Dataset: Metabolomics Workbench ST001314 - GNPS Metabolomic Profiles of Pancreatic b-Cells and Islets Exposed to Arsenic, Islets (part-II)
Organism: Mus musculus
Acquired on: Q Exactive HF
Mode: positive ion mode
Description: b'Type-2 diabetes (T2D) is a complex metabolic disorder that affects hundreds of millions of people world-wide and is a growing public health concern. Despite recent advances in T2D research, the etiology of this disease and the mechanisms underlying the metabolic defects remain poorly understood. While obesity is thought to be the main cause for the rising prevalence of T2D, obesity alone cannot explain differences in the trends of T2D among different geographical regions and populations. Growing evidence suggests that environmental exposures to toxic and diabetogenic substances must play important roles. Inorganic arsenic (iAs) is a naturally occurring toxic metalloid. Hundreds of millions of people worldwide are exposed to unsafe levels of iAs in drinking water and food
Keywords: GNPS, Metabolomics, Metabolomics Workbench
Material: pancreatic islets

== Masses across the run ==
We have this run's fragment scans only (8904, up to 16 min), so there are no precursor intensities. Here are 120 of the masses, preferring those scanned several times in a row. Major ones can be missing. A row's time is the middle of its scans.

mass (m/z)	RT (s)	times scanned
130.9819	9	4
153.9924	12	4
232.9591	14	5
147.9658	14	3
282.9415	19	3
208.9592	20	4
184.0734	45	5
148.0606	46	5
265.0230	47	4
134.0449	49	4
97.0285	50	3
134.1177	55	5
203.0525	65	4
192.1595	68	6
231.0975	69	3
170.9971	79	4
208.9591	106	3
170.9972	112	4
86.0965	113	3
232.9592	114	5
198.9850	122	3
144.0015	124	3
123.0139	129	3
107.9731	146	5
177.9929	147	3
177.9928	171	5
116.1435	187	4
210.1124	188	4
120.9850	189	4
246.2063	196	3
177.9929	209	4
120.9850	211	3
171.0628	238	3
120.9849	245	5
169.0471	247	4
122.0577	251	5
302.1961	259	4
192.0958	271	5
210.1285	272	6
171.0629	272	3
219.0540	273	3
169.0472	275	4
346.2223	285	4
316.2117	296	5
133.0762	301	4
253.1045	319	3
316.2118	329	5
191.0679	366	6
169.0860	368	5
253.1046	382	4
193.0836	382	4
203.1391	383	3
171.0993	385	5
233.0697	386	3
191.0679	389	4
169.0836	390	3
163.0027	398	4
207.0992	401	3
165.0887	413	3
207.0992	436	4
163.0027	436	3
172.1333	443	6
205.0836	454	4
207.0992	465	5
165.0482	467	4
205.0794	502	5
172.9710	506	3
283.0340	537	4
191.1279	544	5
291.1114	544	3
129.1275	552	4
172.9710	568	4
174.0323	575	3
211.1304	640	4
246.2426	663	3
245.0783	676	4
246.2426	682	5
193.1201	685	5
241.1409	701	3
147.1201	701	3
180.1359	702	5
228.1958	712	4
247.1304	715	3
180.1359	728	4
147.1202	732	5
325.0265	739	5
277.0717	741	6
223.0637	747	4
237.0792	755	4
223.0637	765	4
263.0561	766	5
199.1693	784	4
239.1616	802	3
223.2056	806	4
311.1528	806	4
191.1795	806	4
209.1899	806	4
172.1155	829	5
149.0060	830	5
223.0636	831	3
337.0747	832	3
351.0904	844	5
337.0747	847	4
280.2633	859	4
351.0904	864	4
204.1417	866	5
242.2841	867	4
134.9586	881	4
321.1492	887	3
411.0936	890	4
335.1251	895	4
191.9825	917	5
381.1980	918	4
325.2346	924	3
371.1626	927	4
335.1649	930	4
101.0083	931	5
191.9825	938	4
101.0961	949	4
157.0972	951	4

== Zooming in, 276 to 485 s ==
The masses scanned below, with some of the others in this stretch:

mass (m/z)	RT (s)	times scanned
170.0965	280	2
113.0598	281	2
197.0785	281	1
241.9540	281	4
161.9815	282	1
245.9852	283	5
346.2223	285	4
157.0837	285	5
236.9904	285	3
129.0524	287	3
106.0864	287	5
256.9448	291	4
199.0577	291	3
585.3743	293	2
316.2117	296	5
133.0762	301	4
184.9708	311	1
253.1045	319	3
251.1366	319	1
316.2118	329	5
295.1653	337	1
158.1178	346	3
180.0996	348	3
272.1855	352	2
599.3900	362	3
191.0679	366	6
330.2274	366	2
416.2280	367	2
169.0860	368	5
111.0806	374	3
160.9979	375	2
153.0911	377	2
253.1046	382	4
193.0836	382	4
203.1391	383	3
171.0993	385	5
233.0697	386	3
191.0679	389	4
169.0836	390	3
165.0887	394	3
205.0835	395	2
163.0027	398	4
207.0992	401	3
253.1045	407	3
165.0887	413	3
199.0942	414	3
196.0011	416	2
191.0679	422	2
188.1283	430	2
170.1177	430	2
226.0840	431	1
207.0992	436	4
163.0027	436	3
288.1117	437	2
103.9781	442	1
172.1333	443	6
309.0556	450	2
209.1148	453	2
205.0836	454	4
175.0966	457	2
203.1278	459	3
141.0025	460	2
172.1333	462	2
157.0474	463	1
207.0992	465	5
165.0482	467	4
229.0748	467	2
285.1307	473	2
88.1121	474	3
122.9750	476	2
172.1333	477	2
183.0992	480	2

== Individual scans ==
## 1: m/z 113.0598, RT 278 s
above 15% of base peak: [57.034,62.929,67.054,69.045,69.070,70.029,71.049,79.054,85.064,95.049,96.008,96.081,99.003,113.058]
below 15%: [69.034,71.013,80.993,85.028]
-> The ion is C6H9O2+. (p = 0.97).
Fragment ions: m/z 57.034 C3H5O+ (loss of C3H4O) | m/z 67.054 C5H7+ (loss of CH2O2) | m/z 69.034 C4H5O+ (loss of C2H4O) | m/z 69.070 C5H9+ (loss of CO2) | m/z 71.013 C3H3O2+ (loss of C3H6) | m/z 71.049 C4H7O+ (loss of C2H2O) | m/z 85.028 C4H5O2+ (loss of C2H4) | m/z 85.064 C5H9O+ (loss of CO) | m/z 95.049 C6H7O+ (loss of H2O) | m/z 113.058 C6H9O2+ precursor

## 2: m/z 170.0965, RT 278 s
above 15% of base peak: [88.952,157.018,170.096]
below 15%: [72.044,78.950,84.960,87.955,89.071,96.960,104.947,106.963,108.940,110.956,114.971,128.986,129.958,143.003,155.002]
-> Best ion formula, uncertain: C12H12N+. Some main peaks are unassigned, so the spectrum may be mixed.

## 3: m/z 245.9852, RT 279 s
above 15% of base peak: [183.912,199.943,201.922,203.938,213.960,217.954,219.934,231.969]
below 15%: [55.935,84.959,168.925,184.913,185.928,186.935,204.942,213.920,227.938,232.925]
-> Reads as inorganic or metal-containing ion. (p = 0.80)

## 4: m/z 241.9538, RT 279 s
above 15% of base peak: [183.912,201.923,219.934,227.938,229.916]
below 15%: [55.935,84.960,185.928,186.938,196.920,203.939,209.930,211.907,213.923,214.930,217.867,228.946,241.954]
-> Reads as inorganic or metal-containing ion. (p = 0.80)

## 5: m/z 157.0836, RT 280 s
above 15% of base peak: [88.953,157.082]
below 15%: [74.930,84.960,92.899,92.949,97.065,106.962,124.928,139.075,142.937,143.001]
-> Reads as inorganic or metal-containing ion. (p = 0.80)

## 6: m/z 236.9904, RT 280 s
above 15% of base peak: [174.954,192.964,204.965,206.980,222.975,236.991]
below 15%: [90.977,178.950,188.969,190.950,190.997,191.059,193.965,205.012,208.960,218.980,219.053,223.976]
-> Reads as inorganic or metal-containing ion. (p = 0.80)

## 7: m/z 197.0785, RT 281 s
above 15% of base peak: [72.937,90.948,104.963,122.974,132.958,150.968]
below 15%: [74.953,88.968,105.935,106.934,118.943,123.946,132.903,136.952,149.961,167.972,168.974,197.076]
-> Reads as inorganic or metal-containing ion. (p = 0.80)

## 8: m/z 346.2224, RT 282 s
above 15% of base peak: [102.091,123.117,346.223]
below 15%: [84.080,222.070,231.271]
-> C17H32NO6+; most likely C17H31NO6 as [M+H]+. No structure assigned. (p = 0.71).
Ranked candidates for C17H31NO6 [M+H]+: CC1(C)CC(O)(C(CC(=O)O)C(=O)O)C(C)(C)C(C)(C)N1CCO (0.22) | COC(=O)CC(C(=O)OC)C1(O)CC(C)(C)N(CCO)C(C)(C)C1 (0.06) | COC(=O)CCC(=O)OCC1C(O)CC(C)(C)N(CCO)C1(C)C (0.04) | COC(=O)CCC(=O)OCC1C(O)CC(C)(C)N(C(C)O)C1(C)C (0.04) | COC(=O)CC(C(=O)OC)C1C(O)CC(C)(C)N(CCO)C1(C)C (0.03) | other (0.61)
Fragment ions: m/z 102.091 C5H12NO+ | m/z 123.117 C9H15+ | m/z 346.223 C17H32NO6+ precursor

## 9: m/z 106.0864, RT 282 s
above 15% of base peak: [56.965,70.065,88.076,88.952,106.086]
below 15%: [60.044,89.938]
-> [M+H]+ of C4H11NO2, probably Diethanolamine, OCCNCCO. (p = 0.89).
Ranked candidates for C4H11NO2 [M+H]+: Diethanolamine, OCCNCCO (0.89) | other (0.11)
Fragment ions: m/z 60.044 C2H6NO+ (loss of C2H6O) | m/z 70.065 C4H8N+ (loss of 2 H2O) | m/z 88.076 C4H10NO+ (loss of H2O) | m/z 106.086 C4H12NO2+ precursor

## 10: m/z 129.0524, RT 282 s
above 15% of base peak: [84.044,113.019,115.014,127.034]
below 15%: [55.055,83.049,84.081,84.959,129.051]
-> Reads as magnesium adduct ion (MgC6H10Na+). (p = 0.62)

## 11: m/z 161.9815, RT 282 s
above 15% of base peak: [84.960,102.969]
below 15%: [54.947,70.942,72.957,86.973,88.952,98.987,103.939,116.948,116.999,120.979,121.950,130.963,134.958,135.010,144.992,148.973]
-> Reads as inorganic or metal-containing ion. (p = 0.80)

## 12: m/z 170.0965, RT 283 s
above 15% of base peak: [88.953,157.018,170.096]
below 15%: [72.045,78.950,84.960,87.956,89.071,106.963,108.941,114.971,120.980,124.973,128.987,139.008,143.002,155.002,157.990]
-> Best ion formula, uncertain: C12H12N+. Some main peaks are unassigned, so the spectrum may be mixed.

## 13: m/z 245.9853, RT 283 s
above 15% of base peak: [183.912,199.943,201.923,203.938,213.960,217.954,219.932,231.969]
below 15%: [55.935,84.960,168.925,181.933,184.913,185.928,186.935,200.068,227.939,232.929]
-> Reads as inorganic or metal-containing ion. (p = 0.80)

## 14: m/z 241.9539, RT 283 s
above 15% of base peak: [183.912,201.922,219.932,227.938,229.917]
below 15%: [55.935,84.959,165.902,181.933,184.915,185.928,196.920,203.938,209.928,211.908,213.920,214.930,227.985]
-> Reads as inorganic or metal-containing ion. (p = 0.80)

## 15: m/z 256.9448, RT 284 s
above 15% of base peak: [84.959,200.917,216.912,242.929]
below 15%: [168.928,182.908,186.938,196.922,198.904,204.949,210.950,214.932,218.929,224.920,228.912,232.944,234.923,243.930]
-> Reads as inorganic or metal-containing ion. (p = 0.80)

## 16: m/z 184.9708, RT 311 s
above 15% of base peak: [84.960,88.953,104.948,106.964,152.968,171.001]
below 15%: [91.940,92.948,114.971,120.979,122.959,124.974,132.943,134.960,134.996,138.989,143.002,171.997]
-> Reads as inorganic or metal-containing ion. (p = 0.65)

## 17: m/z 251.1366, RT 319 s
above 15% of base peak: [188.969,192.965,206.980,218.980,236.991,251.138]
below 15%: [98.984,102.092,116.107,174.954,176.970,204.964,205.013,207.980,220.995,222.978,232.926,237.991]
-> Unknown.

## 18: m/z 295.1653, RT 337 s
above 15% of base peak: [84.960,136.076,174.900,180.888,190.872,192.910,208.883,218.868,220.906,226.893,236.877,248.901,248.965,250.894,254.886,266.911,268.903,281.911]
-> Best ion formula, uncertain: C15H23N2O4+. Some main peaks are unassigned, so the spectrum may be mixed.

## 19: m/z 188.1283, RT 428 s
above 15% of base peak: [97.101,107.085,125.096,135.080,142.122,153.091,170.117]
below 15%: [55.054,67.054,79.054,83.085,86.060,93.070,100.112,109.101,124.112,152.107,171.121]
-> Tentatively 9-amino-9-oxononanoic acid, NC(=O)CCCCCCCC(=O)O (C9H17NO3, [M+H]+). (p = 0.53).
Ranked candidates for C9H17NO3 [M+H]+: 9-amino-9-oxononanoic acid, NC(=O)CCCCCCCC(=O)O (0.53) | 8-amino-7-oxononanoic acid, CC(N)C(=O)CCCCCC(=O)O (0.07) | 8-amino-2-methyl-8-oxooctanoic acid, CC(CCCCCC(N)=O)C(=O)O (0.05) | other (0.35)
Fragment ions: m/z 83.085 C6H11+ (loss of C3H7NO3) | m/z 97.101 C7H13+ (loss of C2H5NO3) | m/z 107.085 C8H11+ | m/z 124.112 C8H14N+ (loss of CH2O2 + H2O) | m/z 125.096 C8H13O+ (loss of CH5NO2) | m/z 135.080 C9H11O+ (loss of 2 H2O + NH3) | m/z 142.122 C8H16NO+ (loss of CH2O2) | m/z 152.107 C9H14NO+ (loss of 2 H2O) | m/z 153.091 C9H13O2+ (loss of H2O + NH3) | m/z 170.117 C9H16NO2+ (loss of H2O)

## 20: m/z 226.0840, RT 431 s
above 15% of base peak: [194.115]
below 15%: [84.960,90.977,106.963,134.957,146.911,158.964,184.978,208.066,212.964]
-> Appears at about the same time as scan 19, and together they fit one molecule, C9H17NO3, as [M+H]+ there and [M+K]+ here. So this ion is probably C9H17KNO3+.

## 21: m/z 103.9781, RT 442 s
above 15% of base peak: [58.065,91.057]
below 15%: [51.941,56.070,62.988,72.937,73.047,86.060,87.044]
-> Not annotated.

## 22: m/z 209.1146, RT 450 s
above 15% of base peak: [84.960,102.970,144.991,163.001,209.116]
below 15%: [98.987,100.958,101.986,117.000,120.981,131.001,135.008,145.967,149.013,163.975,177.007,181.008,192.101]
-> Best ion formula, uncertain: C10H18NaO3+. The call may need more than this one scan. Some main peaks are unassigned, so the spectrum may be mixed.

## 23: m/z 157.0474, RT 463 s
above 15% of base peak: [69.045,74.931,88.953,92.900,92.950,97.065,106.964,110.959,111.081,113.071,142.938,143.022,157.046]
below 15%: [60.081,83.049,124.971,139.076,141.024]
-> No confident match or formula.

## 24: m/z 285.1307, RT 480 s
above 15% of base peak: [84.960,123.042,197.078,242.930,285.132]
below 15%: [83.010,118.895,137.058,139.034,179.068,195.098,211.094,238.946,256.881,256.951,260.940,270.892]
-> C12H22NaO6+; most likely C12H22O6 as [M+Na]+. No structure assigned. (p = 0.70).
Fragment ions: m/z 83.010 C2H4NaO2+ | m/z 123.042 C5H8NaO2+ (loss of C7H14O4) | m/z 137.058 C6H10NaO2+ (loss of C6H12O4) | m/z 179.068 C8H12NaO3+ (loss of C4H10O3) | m/z 195.098 C9H16NaO3+ (loss of C3H6O3) | m/z 197.078 C8H14NaO4+ (loss of C4H8O2) | m/z 211.094 C9H16NaO4+ (loss of C3H6O2) | m/z 285.132 C12H22NaO6+ precursor

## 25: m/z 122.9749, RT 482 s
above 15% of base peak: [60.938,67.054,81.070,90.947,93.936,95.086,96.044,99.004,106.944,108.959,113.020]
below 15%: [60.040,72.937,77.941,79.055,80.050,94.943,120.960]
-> Mass differences fit C2H4 to 94.943.

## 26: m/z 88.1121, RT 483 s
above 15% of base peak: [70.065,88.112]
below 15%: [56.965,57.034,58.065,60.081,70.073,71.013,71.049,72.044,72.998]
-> C5H14N+; most likely C5H13N as [M+H]+. No structure assigned.

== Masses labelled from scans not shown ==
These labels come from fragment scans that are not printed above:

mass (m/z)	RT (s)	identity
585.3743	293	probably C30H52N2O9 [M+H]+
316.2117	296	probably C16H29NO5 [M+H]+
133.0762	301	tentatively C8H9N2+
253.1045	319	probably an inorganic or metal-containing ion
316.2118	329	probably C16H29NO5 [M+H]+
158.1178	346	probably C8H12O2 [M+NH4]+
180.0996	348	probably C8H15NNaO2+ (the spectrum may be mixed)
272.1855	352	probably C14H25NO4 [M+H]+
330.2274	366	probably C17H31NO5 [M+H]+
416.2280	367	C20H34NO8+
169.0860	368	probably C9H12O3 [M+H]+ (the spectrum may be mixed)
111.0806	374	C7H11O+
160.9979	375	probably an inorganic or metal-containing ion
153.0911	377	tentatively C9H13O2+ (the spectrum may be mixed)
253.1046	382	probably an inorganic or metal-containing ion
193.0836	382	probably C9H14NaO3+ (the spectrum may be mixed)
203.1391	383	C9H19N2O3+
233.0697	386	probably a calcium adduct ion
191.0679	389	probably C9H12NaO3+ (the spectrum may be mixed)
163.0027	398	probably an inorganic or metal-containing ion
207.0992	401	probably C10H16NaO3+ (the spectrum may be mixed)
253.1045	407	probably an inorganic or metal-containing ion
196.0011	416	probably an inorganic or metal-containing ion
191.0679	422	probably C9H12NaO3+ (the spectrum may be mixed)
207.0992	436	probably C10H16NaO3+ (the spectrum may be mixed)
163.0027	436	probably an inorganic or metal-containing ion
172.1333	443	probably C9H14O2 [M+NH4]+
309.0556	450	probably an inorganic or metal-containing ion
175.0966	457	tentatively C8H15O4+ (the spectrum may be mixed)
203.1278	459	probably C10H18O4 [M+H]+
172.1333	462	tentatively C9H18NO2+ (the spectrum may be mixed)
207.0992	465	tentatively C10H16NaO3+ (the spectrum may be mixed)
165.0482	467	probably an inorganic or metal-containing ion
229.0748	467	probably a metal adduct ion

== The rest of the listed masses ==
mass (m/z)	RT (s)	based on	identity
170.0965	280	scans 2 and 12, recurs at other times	tentatively C12H12N+ (the spectrum may be mixed) (perhaps background, or a peak's tail)
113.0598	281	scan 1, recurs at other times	C6H9O2+ (perhaps background, or a peak's tail)
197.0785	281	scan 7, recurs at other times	probably an inorganic or metal-containing ion (perhaps background, or a peak's tail)
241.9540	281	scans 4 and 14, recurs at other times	probably an inorganic or metal-containing ion (perhaps background, or a peak's tail)
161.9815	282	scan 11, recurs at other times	probably an inorganic or metal-containing ion (perhaps background, or a peak's tail)
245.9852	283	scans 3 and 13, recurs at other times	probably an inorganic or metal-containing ion (perhaps background, or a peak's tail)
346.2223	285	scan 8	probably C17H31NO6 [M+H]+
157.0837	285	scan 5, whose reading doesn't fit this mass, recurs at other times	unknown (perhaps background, or a peak's tail)
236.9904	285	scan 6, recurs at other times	probably an inorganic or metal-containing ion (perhaps background, or a peak's tail)
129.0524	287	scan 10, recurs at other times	probably a magnesium adduct ion (perhaps background, or a peak's tail)
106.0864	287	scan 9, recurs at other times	likely Diethanolamine, C4H11NO2 [M+H]+, usually a lab contaminant (perhaps background, or a peak's tail)
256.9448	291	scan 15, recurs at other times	probably an inorganic or metal-containing ion (perhaps background, or a peak's tail)
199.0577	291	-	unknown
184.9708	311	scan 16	probably an inorganic or metal-containing ion
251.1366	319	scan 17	unknown
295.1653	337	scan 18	tentatively C15H23N2O4+ (the spectrum may be mixed)
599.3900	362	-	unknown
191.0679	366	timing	probably [M+Na]+ of the molecule that gives 169.0860 (C9H12O3)
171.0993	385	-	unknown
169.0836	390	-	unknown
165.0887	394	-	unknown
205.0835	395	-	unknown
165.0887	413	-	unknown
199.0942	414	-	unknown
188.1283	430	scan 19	tentatively 9-amino-9-oxononanoic acid, C9H17NO3 [M+H]+
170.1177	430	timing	probably [M+H-H2O]+ of the molecule that gives 188.1283 (tentatively 9-amino-9-oxononanoic acid)
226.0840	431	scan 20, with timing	probably [M+K]+ of the molecule that gives 188.1283 (tentatively 9-amino-9-oxononanoic acid)
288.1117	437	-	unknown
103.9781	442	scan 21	unknown
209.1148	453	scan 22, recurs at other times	tentatively C10H18NaO3+ (the spectrum may be mixed) (perhaps background, or a peak's tail)
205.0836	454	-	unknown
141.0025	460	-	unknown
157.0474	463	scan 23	unknown
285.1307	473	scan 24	probably C12H22O6 [M+Na]+
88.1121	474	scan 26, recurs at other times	probably C5H13N [M+H]+ (perhaps background, or a peak's tail)
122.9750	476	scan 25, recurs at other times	unknown (perhaps background, or a peak's tail)
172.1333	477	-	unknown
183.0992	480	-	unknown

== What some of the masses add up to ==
- At 368 s, 2 masses probably come from one molecule, C9H12O3: 169.0860 [M+H]+ and 191.0679 [M+Na]+.
- At 430 s, 3 masses probably come from one molecule, tentatively 9-amino-9-oxononanoic acid (C9H17NO3): 188.1283 [M+H]+, 226.0840 [M+K]+ and 170.1177 [M+H-H2O]+.